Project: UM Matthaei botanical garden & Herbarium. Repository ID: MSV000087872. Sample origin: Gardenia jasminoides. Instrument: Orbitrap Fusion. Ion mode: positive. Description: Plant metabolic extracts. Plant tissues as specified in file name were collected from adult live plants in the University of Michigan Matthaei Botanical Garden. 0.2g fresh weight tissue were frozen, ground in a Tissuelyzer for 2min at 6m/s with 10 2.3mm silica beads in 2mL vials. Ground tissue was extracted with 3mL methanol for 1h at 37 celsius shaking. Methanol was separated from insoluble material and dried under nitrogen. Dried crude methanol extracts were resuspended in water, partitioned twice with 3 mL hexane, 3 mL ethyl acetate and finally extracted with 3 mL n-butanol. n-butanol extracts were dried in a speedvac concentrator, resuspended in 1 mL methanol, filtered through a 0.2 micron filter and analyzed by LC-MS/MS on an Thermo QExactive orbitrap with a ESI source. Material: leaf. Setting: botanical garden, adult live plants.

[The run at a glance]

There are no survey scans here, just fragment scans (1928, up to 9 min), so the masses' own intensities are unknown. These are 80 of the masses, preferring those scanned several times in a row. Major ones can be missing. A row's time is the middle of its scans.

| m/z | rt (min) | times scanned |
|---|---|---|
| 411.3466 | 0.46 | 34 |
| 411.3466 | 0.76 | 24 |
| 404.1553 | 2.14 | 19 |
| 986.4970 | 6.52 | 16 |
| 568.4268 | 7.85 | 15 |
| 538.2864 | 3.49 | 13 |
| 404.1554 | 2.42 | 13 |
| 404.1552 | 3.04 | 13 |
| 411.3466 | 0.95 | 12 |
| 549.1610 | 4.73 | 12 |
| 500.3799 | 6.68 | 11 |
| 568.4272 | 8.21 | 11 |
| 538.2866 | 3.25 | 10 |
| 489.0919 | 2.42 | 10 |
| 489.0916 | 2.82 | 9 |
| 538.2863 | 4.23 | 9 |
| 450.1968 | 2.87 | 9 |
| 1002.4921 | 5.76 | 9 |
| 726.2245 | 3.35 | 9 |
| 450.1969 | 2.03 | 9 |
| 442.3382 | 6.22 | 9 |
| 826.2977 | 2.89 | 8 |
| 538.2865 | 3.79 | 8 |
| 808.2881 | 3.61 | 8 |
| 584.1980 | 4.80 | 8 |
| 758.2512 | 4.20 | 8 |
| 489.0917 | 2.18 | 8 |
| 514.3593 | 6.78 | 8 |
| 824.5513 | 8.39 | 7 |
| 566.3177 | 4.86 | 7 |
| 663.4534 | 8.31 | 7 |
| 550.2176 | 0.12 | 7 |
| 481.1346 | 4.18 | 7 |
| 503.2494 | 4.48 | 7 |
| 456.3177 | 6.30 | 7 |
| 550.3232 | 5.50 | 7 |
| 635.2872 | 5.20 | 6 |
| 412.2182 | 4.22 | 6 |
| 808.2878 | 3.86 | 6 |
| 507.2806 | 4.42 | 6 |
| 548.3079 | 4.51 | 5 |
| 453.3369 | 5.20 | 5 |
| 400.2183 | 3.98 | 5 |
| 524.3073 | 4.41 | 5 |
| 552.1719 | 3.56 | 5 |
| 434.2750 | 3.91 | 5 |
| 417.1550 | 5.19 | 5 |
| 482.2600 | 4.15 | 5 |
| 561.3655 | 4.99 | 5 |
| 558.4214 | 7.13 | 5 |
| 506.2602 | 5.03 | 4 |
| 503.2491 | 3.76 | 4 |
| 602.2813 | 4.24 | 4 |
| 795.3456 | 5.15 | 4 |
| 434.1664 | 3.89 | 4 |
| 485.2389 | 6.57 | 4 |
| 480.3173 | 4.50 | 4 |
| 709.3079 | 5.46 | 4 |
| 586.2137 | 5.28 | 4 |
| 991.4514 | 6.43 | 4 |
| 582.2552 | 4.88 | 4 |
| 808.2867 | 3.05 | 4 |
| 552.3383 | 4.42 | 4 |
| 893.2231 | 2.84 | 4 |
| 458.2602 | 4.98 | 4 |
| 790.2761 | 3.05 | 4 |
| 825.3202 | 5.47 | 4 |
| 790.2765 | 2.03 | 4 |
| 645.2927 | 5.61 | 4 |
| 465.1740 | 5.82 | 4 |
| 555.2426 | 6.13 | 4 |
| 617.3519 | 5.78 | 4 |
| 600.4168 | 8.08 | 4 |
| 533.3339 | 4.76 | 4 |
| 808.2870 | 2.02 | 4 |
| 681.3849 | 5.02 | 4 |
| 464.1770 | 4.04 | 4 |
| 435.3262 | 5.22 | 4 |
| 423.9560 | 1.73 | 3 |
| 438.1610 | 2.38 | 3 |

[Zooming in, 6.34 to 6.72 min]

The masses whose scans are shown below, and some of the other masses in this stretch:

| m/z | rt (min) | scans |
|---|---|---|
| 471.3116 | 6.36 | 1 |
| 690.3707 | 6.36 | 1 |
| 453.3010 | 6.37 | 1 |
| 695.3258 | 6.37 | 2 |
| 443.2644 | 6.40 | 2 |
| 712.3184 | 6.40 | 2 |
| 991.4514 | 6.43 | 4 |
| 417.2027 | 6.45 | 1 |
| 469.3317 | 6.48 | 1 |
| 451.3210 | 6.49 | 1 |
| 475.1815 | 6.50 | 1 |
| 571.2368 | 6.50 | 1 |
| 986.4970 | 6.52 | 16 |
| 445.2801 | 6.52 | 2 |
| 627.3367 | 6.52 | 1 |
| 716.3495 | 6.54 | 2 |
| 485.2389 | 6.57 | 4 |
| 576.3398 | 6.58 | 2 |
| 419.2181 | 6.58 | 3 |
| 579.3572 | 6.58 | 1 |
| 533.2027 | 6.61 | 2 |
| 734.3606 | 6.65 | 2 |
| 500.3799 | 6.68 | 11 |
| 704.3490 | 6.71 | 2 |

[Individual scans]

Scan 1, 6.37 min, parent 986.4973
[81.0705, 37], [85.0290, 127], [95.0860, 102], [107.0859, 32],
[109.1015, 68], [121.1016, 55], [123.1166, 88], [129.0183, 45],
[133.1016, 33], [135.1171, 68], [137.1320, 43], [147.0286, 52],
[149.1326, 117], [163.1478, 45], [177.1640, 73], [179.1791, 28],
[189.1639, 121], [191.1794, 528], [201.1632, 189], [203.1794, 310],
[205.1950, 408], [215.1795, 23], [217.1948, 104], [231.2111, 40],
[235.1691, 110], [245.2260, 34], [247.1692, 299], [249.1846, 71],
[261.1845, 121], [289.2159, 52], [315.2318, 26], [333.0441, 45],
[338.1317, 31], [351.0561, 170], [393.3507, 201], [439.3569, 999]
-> [M+NH4]+ of C48H72O20; a weak lead is COC(=O)COC1OC2C(O)C(OC3CCC4(C)C(CCC5(C)C4CC=C4C6CC(C)(C)CCC6(C(=O)OC6OC(CO)C(O)C(O)C6O)CCC45C)C3(C)C)OC(C(=O)O)C2OC1(O)C(=O)O or something close to it. Confidence 0.51.
Peak formulas, by exact mass: 85.0290: C4H5O2+ | 95.0860: C7H11+ | 109.1015: C8H13+ | 121.1016: C9H13+ | 123.1166: C9H15+ | 129.0183: C5H5O4+ | 135.1171: C10H15+ | 137.1320: C10H17+ | 147.0286: C5H7O5+ | 149.1326: C11H17+ | 163.1478: C12H19+ | 177.1640: C13H21+ | 189.1639: C14H21+ | 191.1794: C14H23+ | 201.1632: C15H21+ | 203.1794: C15H23+ | 205.1950: C15H25+ | 217.1948: C16H25+ | 235.1691: C15H23O2+ | 247.1692: C16H23O2+ | 249.1846: C16H25O2+ | 261.1845: C17H25O2+ | 289.2159: C19H29O2+ | 351.0561: C12H15O12+ | 393.3507: C29H45+ | 439.3569: C30H47O2+

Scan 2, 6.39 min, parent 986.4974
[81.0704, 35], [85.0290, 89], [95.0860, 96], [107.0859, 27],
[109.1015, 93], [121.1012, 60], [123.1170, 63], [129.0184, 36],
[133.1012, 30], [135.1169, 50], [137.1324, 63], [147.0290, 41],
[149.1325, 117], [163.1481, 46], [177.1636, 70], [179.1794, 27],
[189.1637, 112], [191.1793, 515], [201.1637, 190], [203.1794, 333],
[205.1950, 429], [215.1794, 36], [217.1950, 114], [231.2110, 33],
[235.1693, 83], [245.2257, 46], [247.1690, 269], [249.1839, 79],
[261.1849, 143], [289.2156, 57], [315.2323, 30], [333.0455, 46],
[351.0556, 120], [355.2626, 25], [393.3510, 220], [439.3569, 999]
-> [M+NH4]+ of C48H72O20; a weak lead is COC(=O)COC1OC2C(O)C(OC3CCC4(C)C(CCC5(C)C4CC=C4C6CC(C)(C)CCC6(C(=O)OC6OC(CO)C(O)C(O)C6O)CCC45C)C3(C)C)OC(C(=O)O)C2OC1(O)C(=O)O or something close to it. Confidence 0.51. Likely class: Prenol lipids.
Peak formulas, by exact mass: 85.0290: C4H5O2+ | 95.0860: C7H11+ | 109.1015: C8H13+ | 121.1012: C9H13+ | 123.1170: C9H15+ | 135.1169: C10H15+ | 137.1324: C10H17+ | 147.0290: C5H7O5+ | 149.1325: C11H17+ | 163.1481: C12H19+ | 177.1636: C13H21+ | 189.1637: C14H21+ | 191.1793: C14H23+ | 201.1637: C15H21+ | 203.1794: C15H23+ | 205.1950: C15H25+ | 217.1950: C16H25+ | 235.1693: C15H23O2+ | 245.2257: C18H29+ | 247.1690: C16H23O2+ | 261.1849: C17H25O2+ | 289.2156: C19H29O2+ | 333.0455: C12H13O11+ | 351.0556: C12H15O12+ | 393.3510: C29H45+ | 439.3569: C30H47O2+

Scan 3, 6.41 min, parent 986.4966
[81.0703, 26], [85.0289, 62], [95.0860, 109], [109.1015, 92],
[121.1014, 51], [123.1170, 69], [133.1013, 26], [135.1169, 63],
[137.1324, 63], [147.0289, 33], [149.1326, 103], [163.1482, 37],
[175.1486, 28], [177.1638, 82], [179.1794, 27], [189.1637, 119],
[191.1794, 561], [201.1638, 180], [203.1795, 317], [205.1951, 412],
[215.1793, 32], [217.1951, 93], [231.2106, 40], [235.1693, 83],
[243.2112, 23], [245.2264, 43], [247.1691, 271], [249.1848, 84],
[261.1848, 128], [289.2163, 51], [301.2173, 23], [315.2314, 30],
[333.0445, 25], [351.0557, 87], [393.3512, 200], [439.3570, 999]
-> [M+NH4]+ of C48H72O20; a weak lead is COC(=O)COC1OC2C(O)C(OC3CCC4(C)C(CCC5(C)C4CC=C4C6CC(C)(C)CCC6(C(=O)OC6OC(CO)C(O)C(O)C6O)CCC45C)C3(C)C)OC(C(=O)O)C2OC1(O)C(=O)O or something close to it. Confidence 0.51.
Peak formulas, by exact mass: 85.0289: C4H5O2+ | 95.0860: C7H11+ | 109.1015: C8H13+ | 121.1014: C9H13+ | 123.1170: C9H15+ | 135.1169: C10H15+ | 137.1324: C10H17+ | 149.1326: C11H17+ | 177.1638: C13H21+ | 189.1637: C14H21+ | 191.1794: C14H23+ | 201.1638: C15H21+ | 203.1795: C15H23+ | 205.1951: C15H25+ | 217.1951: C16H25+ | 231.2106: C17H27+ | 235.1693: C15H23O2+ | 245.2264: C18H29+ | 247.1691: C16H23O2+ | 249.1848: C16H25O2+ | 261.1848: C17H25O2+ | 289.2163: C19H29O2+ | 351.0557: C12H15O12+ | 393.3512: C29H45+ | 439.3570: C30H47O2+

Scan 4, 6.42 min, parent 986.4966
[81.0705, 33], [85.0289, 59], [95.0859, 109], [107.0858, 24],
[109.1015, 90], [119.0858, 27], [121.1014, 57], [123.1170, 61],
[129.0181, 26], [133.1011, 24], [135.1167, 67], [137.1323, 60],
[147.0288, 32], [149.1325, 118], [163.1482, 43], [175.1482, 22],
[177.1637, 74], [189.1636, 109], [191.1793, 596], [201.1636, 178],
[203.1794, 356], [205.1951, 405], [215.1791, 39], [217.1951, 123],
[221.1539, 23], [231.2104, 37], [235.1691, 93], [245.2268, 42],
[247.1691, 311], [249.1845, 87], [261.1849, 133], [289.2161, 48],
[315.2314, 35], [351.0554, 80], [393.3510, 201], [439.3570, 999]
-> [M+NH4]+ of C48H72O20; a weak lead is COC(=O)COC1OC2C(O)C(OC3CCC4(C)C(CCC5(C)C4CC=C4C6CC(C)(C)CCC6(C(=O)OC6OC(CO)C(O)C(O)C6O)CCC45C)C3(C)C)OC(C(=O)O)C2OC1(O)C(=O)O or something close to it. Confidence 0.51.
Peak formulas, by exact mass: 85.0289: C4H5O2+ | 95.0859: C7H11+ | 109.1015: C8H13+ | 121.1014: C9H13+ | 123.1170: C9H15+ | 135.1167: C10H15+ | 137.1323: C10H17+ | 149.1325: C11H17+ | 163.1482: C12H19+ | 177.1637: C13H21+ | 189.1636: C14H21+ | 191.1793: C14H23+ | 201.1636: C15H21+ | 203.1794: C15H23+ | 205.1951: C15H25+ | 217.1951: C16H25+ | 235.1691: C15H23O2+ | 245.2268: C18H29+ | 247.1691: C16H23O2+ | 249.1845: C16H25O2+ | 261.1849: C17H25O2+ | 289.2161: C19H29O2+ | 351.0554: C12H15O12+ | 393.3510: C29H45+ | 439.3570: C30H47O2+

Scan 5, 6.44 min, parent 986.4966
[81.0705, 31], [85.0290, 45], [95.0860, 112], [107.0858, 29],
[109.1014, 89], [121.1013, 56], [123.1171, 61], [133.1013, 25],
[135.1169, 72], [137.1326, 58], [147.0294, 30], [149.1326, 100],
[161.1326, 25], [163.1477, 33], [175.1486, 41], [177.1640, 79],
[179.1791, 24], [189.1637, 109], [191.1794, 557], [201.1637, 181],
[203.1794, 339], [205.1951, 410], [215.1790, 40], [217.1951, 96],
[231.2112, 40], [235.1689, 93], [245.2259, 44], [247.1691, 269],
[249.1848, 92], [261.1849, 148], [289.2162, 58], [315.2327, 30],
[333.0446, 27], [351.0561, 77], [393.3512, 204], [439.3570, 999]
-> [M+NH4]+ of C48H72O20; a weak lead is COC(=O)COC1OC2C(O)C(OC3CCC4(C)C(CCC5(C)C4CC=C4C6CC(C)(C)CCC6(C(=O)OC6OC(CO)C(O)C(O)C6O)CCC45C)C3(C)C)OC(C(=O)O)C2OC1(O)C(=O)O or something close to it. Confidence 0.51.
Peak formulas, by exact mass: 85.0290: C4H5O2+ | 95.0860: C7H11+ | 109.1014: C8H13+ | 121.1013: C9H13+ | 123.1171: C9H15+ | 135.1169: C10H15+ | 137.1326: C10H17+ | 149.1326: C11H17+ | 175.1486: C13H19+ | 177.1640: C13H21+ | 189.1637: C14H21+ | 191.1794: C14H23+ | 201.1637: C15H21+ | 203.1794: C15H23+ | 205.1951: C15H25+ | 215.1790: C16H23+ | 217.1951: C16H25+ | 231.2112: C17H27+ | 235.1689: C15H23O2+ | 245.2259: C18H29+ | 247.1691: C16H23O2+ | 249.1848: C16H25O2+ | 261.1849: C17H25O2+ | 289.2162: C19H29O2+ | 351.0561: C12H15O12+ | 393.3512: C29H45+ | 439.3570: C30H47O2+

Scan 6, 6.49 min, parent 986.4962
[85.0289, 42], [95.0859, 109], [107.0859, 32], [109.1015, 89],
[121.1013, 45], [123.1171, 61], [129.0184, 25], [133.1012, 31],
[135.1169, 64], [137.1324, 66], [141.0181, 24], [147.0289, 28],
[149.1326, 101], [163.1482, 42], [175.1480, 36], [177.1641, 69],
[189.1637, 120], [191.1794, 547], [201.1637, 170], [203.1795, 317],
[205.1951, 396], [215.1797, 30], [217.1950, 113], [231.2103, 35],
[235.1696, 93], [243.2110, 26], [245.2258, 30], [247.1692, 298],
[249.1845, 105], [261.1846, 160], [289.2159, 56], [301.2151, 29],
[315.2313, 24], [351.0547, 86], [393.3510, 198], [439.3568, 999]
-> [M+NH4]+ of C48H72O20; a weak lead is COC(=O)COC1OC2C(O)C(OC3CCC4(C)C(CCC5(C)C4CC=C4C6CC(C)(C)CCC6(C(=O)OC6OC(CO)C(O)C(O)C6O)CCC45C)C3(C)C)OC(C(=O)O)C2OC1(O)C(=O)O or something close to it. Confidence 0.51.
Peak formulas, by exact mass: 85.0289: C4H5O2+ | 95.0859: C7H11+ | 109.1015: C8H13+ | 121.1013: C9H13+ | 123.1171: C9H15+ | 135.1169: C10H15+ | 137.1324: C10H17+ | 149.1326: C11H17+ | 163.1482: C12H19+ | 177.1641: C13H21+ | 189.1637: C14H21+ | 191.1794: C14H23+ | 201.1637: C15H21+ | 203.1795: C15H23+ | 205.1951: C15H25+ | 217.1950: C16H25+ | 235.1696: C15H23O2+ | 247.1692: C16H23O2+ | 249.1845: C16H25O2+ | 261.1846: C17H25O2+ | 289.2159: C19H29O2+ | 351.0547: C12H15O12+ | 393.3510: C29H45+ | 439.3568: C30H47O2+

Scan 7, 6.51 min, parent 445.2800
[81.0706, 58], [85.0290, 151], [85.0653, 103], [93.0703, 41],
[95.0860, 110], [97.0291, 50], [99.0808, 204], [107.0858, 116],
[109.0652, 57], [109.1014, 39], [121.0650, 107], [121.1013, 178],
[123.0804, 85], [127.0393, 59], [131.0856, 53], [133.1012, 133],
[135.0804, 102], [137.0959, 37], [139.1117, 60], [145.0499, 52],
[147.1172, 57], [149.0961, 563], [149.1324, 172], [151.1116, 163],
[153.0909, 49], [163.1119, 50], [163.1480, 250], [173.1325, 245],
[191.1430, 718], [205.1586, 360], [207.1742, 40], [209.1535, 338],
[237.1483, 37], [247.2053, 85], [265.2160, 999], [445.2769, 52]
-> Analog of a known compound (CC(=O)CCC1=C(C)C(OC2OC(CO)C(O)C(O)C2O)C(O)CC1(C)C); mass difference +56.0626, +C4H8. Formula C23H40O8, [M+H]+. Treat the relationship as a lead only.
Peak formulas, by exact mass: 81.0706: C6H9+ | 85.0290: C4H5O2+ | 93.0703: C7H9+ | 95.0860: C7H11+ | 97.0291: C5H5O2+ | 99.0808: C6H11O+ | 107.0858: C8H11+ | 109.0652: C7H9O+ | 109.1014: C8H13+ | 121.0650: C8H9O+ | 121.1013: C9H13+ | 123.0804: C8H11O+ | 127.0393: C6H7O3+ | 131.0856: C10H11+ | 133.1012: C10H13+ | 135.0804: C9H11O+ | 137.0959: C9H13O+ | 139.1117: C9H15O+ | 147.1172: C11H15+ | 149.0961: C10H13O+ | 149.1324: C11H17+ | 151.1116: C10H15O+ | 153.0909: C9H13O2+ | 163.1480: C12H19+ | 173.1325: C13H17+ | 191.1430: C13H19O+ | 205.1586: C14H21O+ | 207.1742: C14H23O+ | 209.1535: C13H21O2+ | 247.2053: C17H27O+ | 265.2160: C17H29O2+ | 445.2769: C23H41O8+ precursor

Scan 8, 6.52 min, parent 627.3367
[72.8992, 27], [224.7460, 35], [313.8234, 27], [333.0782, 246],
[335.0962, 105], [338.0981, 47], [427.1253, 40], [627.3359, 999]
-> Ion C30H52NaO12+, likely [M+Na]+ of C30H52O12; structure open. This scan alone may not settle the call. Confidence 0.82.
Peak formulas, by exact mass: 333.0782: C11H18NaO10+ | 335.0962: C13H19O10+ | 338.0981: C14H19NaO8+• | 627.3359: C30H52NaO12+ precursor

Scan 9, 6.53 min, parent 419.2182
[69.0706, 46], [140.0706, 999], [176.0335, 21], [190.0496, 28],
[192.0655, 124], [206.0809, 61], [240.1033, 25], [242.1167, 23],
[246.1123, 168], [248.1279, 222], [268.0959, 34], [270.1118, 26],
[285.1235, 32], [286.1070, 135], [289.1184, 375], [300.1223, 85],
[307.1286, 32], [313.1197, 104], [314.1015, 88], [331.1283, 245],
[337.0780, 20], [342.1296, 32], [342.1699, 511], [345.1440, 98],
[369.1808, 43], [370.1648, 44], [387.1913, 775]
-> Ion C22H31N2O6+, likely [M+H]+ of C22H30N2O6; structure open. Confidence 0.80.
Peak formulas, by exact mass: 69.0706: C5H9+ | 140.0706: C7H10NO2+ | 192.0655: C10H10NO3+ | 206.0809: C11H12NO3+ | 246.1123: C14H16NO3+ | 248.1279: C14H18NO3+ | 286.1070: C16H16NO4+ | 289.1184: C15H17N2O4+ | 300.1223: C17H18NO4+ | 331.1283: C17H19N2O5+ (loss of C5H12O) | 342.1699: C20H24NO4+ (loss of C2H7NO2) | 345.1440: C18H21N2O5+ (loss of C4H10O) | 369.1808: C21H25N2O4+ | 370.1648: C21H24NO5+ | 387.1913: C21H27N2O5+ (loss of CH4O)

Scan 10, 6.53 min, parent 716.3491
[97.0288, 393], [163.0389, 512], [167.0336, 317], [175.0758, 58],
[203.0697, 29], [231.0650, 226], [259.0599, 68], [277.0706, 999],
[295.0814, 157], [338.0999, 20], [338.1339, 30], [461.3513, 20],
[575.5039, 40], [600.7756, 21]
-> Candidate ion formulas, none certain: C34H54NO15+, score 0.77. Top candidate: [M+NH4]+ of C34H50O15. Under C34H54NO15+: peaks explained: 295.0814 C14H15O7+, 277.0706 C14H13O6+, 259.0599 C14H11O5+, 231.0650 C13H11O4+, 175.0758 C11H11O2+, 167.0336 C8H7O4+, 163.0389 C9H7O3+, 97.0288 C5H5O2+. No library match.

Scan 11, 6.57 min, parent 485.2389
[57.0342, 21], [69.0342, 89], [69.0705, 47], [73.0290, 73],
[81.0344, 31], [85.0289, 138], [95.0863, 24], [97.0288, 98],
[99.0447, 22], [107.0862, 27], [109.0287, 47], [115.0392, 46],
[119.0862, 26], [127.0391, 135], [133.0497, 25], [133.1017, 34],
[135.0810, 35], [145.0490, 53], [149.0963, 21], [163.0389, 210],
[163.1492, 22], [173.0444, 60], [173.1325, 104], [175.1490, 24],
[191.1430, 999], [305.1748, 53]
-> Ion formula C24H37O10+; adduct and structure open. Confidence 1.00.
Peak formulas, by exact mass: 69.0342: C4H5O+ | 69.0705: C5H9+ | 73.0290: C3H5O2+ | 85.0289: C4H5O2+ | 97.0288: C5H5O2+ | 109.0287: C6H5O2+ | 115.0392: C5H7O3+ | 127.0391: C6H7O3+ | 145.0490: C6H9O4+ | 163.0389: C9H7O3+ | 173.0444: C7H9O5+ | 173.1325: C13H17+ | 191.1430: C13H19O+ | 305.1748: C18H25O4+

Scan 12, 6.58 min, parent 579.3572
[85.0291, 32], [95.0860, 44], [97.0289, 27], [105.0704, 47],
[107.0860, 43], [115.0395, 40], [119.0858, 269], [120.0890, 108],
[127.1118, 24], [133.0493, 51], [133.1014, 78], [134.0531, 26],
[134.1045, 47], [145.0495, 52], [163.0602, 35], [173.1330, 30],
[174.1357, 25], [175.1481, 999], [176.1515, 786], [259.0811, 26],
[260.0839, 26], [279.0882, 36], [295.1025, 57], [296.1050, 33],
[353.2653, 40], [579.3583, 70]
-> By mass alone: 145.0495 C6H9O4+, 133.1014 C10H13+, 119.0858 C9H11+. No confident formula. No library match.

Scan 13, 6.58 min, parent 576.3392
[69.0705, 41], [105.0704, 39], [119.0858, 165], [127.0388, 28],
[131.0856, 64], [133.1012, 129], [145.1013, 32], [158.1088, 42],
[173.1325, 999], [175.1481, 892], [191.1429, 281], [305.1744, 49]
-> Ion formula probably C28H50NO11+. Another ion of the same compound would help confirm this. Confidence 0.72.
Peak formulas, by exact mass: 69.0705: C5H9+ | 119.0858: C9H11+ | 131.0856: C10H11+ | 133.1012: C10H13+ | 173.1325: C13H17+ | 175.1481: C13H19+ | 191.1429: C13H19O+ | 305.1744: C18H25O4+

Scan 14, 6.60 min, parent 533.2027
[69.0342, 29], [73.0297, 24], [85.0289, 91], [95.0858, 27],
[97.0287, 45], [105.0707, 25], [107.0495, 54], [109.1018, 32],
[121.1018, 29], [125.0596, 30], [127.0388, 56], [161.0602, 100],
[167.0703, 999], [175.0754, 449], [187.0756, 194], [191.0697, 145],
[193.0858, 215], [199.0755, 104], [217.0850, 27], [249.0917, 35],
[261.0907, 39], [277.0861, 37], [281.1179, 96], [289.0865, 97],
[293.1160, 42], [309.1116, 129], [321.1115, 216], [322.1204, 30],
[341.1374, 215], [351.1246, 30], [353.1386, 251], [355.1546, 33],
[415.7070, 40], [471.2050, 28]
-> [M+H-H2O]+ of C27H34O12; a weak lead is COc1cc(C2Oc3c(OC)cc(C=CCO)cc3C2COC2OC(CO)C(O)C(O)C2O)cc(OC)c1O or something close to it. Confidence 0.52.
Peak formulas, by exact mass: 85.0289: C4H5O2+ | 97.0287: C5H5O2+ | 107.0495: C7H7O+ | 127.0388: C6H7O3+ | 161.0602: C10H9O2+ | 167.0703: C9H11O3+ | 175.0754: C11H11O2+ | 187.0756: C12H11O2+ | 191.0697: C11H11O3+ | 193.0858: C11H13O3+ | 199.0755: C13H11O2+ | 281.1179: C18H17O3+ | 289.0865: C19H13O3+ | 309.1116: C19H17O4+ | 321.1115: C20H17O4+ | 341.1374: C20H21O5+ | 353.1386: C21H21O5+

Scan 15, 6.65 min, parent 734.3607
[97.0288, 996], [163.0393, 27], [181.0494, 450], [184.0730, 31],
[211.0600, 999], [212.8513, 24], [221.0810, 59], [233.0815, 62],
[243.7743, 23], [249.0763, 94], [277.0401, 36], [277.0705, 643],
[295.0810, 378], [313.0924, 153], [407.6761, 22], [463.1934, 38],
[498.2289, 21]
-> Ion C34H56NO16+, likely [M+NH4]+ of C34H52O16; structure open. Confidence 0.78.
Peak formulas, by exact mass: 97.0288: C5H5O2+ | 181.0494: C9H9O4+ | 211.0600: C10H11O5+ | 221.0810: C12H13O4+ | 233.0815: C13H13O4+ | 249.0763: C13H13O5+ | 277.0705: C14H13O6+ | 295.0810: C14H15O7+ | 313.0924: C14H17O8+

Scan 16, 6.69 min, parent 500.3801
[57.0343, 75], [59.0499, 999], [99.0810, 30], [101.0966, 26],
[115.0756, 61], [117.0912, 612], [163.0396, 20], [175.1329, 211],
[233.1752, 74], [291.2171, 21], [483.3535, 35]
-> Likely PPG (8), CC(O)COC(C)COC(C)COC(C)COC(C)COC(C)COC(C)COC(C)CO (C24H50O9, [M+NH4]+). Confidence 0.72. Likely class: Organooxygen compounds.
Possible structures for C24H50O9 [M+NH4]+ (probability): 72% PPG (8), CC(O)COC(C)COC(C)COC(C)COC(C)COC(C)COC(C)COC(C)CO | 6% CC(O)COC(C)COC(C)COC(C)COCC(C)OCC(C)OCC(C)OCC(C)O | 22% not listed
Peak formulas, by exact mass: 57.0343: C3H5O+ | 59.0499: C3H7O+ | 115.0756: C6H11O2+ | 117.0912: C6H13O2+ | 175.1329: C9H19O3+ | 233.1752: C12H25O4+

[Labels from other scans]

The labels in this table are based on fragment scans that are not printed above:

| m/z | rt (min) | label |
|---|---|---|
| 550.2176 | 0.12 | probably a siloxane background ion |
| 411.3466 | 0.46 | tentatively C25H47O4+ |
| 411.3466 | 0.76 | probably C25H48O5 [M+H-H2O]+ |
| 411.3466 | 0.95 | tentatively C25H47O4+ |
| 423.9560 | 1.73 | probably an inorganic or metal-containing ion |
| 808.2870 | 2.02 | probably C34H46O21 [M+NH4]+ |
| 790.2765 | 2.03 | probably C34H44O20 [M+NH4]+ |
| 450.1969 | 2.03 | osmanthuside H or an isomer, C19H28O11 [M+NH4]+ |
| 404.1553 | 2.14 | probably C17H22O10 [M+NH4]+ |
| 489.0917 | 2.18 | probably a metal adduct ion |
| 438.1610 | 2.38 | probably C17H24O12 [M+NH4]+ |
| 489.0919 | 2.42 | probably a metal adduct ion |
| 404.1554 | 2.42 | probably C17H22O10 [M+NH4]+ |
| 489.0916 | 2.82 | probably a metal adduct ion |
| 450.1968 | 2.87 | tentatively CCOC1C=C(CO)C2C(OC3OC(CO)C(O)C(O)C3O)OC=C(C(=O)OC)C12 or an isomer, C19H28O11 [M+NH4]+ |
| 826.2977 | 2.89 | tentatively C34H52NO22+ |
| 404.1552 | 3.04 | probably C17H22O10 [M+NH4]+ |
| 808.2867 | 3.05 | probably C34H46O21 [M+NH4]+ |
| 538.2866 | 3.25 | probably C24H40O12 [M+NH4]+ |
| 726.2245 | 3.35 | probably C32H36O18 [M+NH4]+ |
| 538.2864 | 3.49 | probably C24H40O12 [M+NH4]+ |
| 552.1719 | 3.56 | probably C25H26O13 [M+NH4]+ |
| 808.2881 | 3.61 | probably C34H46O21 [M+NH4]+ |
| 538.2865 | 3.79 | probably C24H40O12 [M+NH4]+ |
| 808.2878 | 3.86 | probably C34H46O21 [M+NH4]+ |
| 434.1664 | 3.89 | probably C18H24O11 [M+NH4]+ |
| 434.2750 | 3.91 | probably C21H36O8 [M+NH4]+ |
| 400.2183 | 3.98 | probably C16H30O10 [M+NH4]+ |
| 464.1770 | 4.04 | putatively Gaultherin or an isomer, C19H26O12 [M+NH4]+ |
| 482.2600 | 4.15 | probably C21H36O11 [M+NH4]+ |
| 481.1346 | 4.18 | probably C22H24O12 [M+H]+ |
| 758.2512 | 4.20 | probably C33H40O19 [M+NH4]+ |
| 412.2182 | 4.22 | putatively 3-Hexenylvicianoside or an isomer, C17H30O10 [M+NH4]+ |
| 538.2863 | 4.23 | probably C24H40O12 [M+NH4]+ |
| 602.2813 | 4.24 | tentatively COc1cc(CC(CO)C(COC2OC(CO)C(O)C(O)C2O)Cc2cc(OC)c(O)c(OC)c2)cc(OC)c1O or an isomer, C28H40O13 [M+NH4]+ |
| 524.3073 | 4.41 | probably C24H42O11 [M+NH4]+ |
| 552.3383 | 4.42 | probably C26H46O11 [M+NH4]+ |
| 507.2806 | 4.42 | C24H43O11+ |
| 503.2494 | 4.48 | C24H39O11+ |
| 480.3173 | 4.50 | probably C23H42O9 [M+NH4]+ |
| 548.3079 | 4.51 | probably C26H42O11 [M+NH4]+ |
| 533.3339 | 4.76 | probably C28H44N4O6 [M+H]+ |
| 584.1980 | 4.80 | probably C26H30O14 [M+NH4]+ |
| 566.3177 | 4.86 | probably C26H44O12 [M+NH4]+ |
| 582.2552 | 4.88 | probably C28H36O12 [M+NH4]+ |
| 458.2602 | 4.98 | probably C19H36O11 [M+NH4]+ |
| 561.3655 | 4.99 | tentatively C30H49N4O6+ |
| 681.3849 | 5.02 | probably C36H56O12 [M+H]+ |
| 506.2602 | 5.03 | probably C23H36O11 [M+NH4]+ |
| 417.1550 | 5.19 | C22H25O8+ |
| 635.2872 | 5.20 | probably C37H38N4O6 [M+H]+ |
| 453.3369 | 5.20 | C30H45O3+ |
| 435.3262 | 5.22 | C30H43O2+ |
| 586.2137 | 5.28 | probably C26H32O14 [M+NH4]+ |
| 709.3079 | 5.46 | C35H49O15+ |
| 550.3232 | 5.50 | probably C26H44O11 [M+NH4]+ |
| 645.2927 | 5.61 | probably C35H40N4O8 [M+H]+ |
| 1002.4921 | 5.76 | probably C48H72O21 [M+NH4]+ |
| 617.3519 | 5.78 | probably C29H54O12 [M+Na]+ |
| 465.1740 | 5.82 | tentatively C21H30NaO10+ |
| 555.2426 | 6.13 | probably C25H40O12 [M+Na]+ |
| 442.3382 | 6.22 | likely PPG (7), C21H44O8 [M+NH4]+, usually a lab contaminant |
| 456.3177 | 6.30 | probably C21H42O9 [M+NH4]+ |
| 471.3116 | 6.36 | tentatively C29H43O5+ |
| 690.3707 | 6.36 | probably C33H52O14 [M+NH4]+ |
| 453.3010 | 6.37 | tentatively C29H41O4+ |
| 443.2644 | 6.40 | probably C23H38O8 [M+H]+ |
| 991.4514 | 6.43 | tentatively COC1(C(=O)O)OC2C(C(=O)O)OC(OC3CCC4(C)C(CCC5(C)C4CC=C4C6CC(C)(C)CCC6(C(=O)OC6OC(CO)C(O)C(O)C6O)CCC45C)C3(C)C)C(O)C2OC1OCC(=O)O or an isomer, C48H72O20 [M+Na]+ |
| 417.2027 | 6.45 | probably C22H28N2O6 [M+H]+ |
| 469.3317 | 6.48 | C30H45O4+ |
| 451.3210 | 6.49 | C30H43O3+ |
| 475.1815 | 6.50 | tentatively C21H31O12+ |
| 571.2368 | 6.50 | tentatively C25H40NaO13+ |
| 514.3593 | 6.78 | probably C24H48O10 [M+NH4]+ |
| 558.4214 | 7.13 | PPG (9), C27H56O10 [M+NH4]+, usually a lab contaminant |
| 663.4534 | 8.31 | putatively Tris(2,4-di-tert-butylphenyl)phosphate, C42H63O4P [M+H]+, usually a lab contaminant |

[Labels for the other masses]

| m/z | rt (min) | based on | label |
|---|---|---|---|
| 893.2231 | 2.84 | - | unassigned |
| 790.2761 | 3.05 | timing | probably [2M+NH4]+ of the molecule that gives 404.1552 (C17H22O10) |
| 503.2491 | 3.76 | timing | probably [M+H-H2O]+ of the molecule that gives 538.2865 (C24H40O12) |
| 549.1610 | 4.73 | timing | probably [M+H-H2O]+ of the molecule that gives 584.1980 (C26H30O14) |
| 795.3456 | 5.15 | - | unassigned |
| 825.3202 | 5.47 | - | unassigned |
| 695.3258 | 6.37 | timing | probably [M+Na]+ of the molecule that gives 690.3707 (C33H52O14) |
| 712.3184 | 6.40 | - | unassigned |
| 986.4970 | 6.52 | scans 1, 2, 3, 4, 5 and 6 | tentatively COC(=O)COC1OC2C(O)C(OC3CCC4(C)C(CCC5(C)C4CC=C4C6CC(C)(C)CCC6(C(=O)OC6OC(CO)C(O)C(O)C6O)CCC45C)C3(C)C)OC(C(=O)O)C2OC1(O)C(=O)O or an isomer, C48H72O20 [M+NH4]+ |
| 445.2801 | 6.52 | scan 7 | probably C23H40O8 [M+H]+ |
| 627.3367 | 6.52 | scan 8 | probably C30H52O12 [M+Na]+ |
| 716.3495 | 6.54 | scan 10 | unassigned |
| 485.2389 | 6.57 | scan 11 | C24H37O10+ |
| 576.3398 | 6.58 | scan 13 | tentatively C28H50NO11+ |
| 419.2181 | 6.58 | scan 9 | probably C22H30N2O6 [M+H]+ |
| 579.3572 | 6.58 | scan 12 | unassigned |
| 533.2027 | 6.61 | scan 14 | tentatively COc1cc(C2Oc3c(OC)cc(C=CCO)cc3C2COC2OC(CO)C(O)C(O)C2O)cc(OC)c1O or an isomer, C27H34O12 [M+H-H2O]+ |
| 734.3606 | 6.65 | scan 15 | probably C34H52O16 [M+NH4]+ |
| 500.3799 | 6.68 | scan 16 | likely PPG (8), C24H50O9 [M+NH4]+, usually a lab contaminant |
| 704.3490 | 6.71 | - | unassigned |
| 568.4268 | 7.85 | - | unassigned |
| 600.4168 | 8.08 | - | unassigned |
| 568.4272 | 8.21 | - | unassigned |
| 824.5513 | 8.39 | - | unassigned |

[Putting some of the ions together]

- At 3.04 min, 2 masses probably come from one molecule, C17H22O10: 404.1552 [M+NH4]+ and 790.2761 [2M+NH4]+.
- At 3.79 min, 2 masses probably come from one molecule, C24H40O12: 538.2865 [M+NH4]+ and 503.2491 [M+H-H2O]+.
- At 4.80 min, 2 masses probably come from one molecule, C26H30O14: 584.1980 [M+NH4]+ and 549.1610 [M+H-H2O]+.
- At 6.36 min, 2 masses probably come from one molecule, C33H52O14: 690.3707 [M+NH4]+ and 695.3258 [M+Na]+.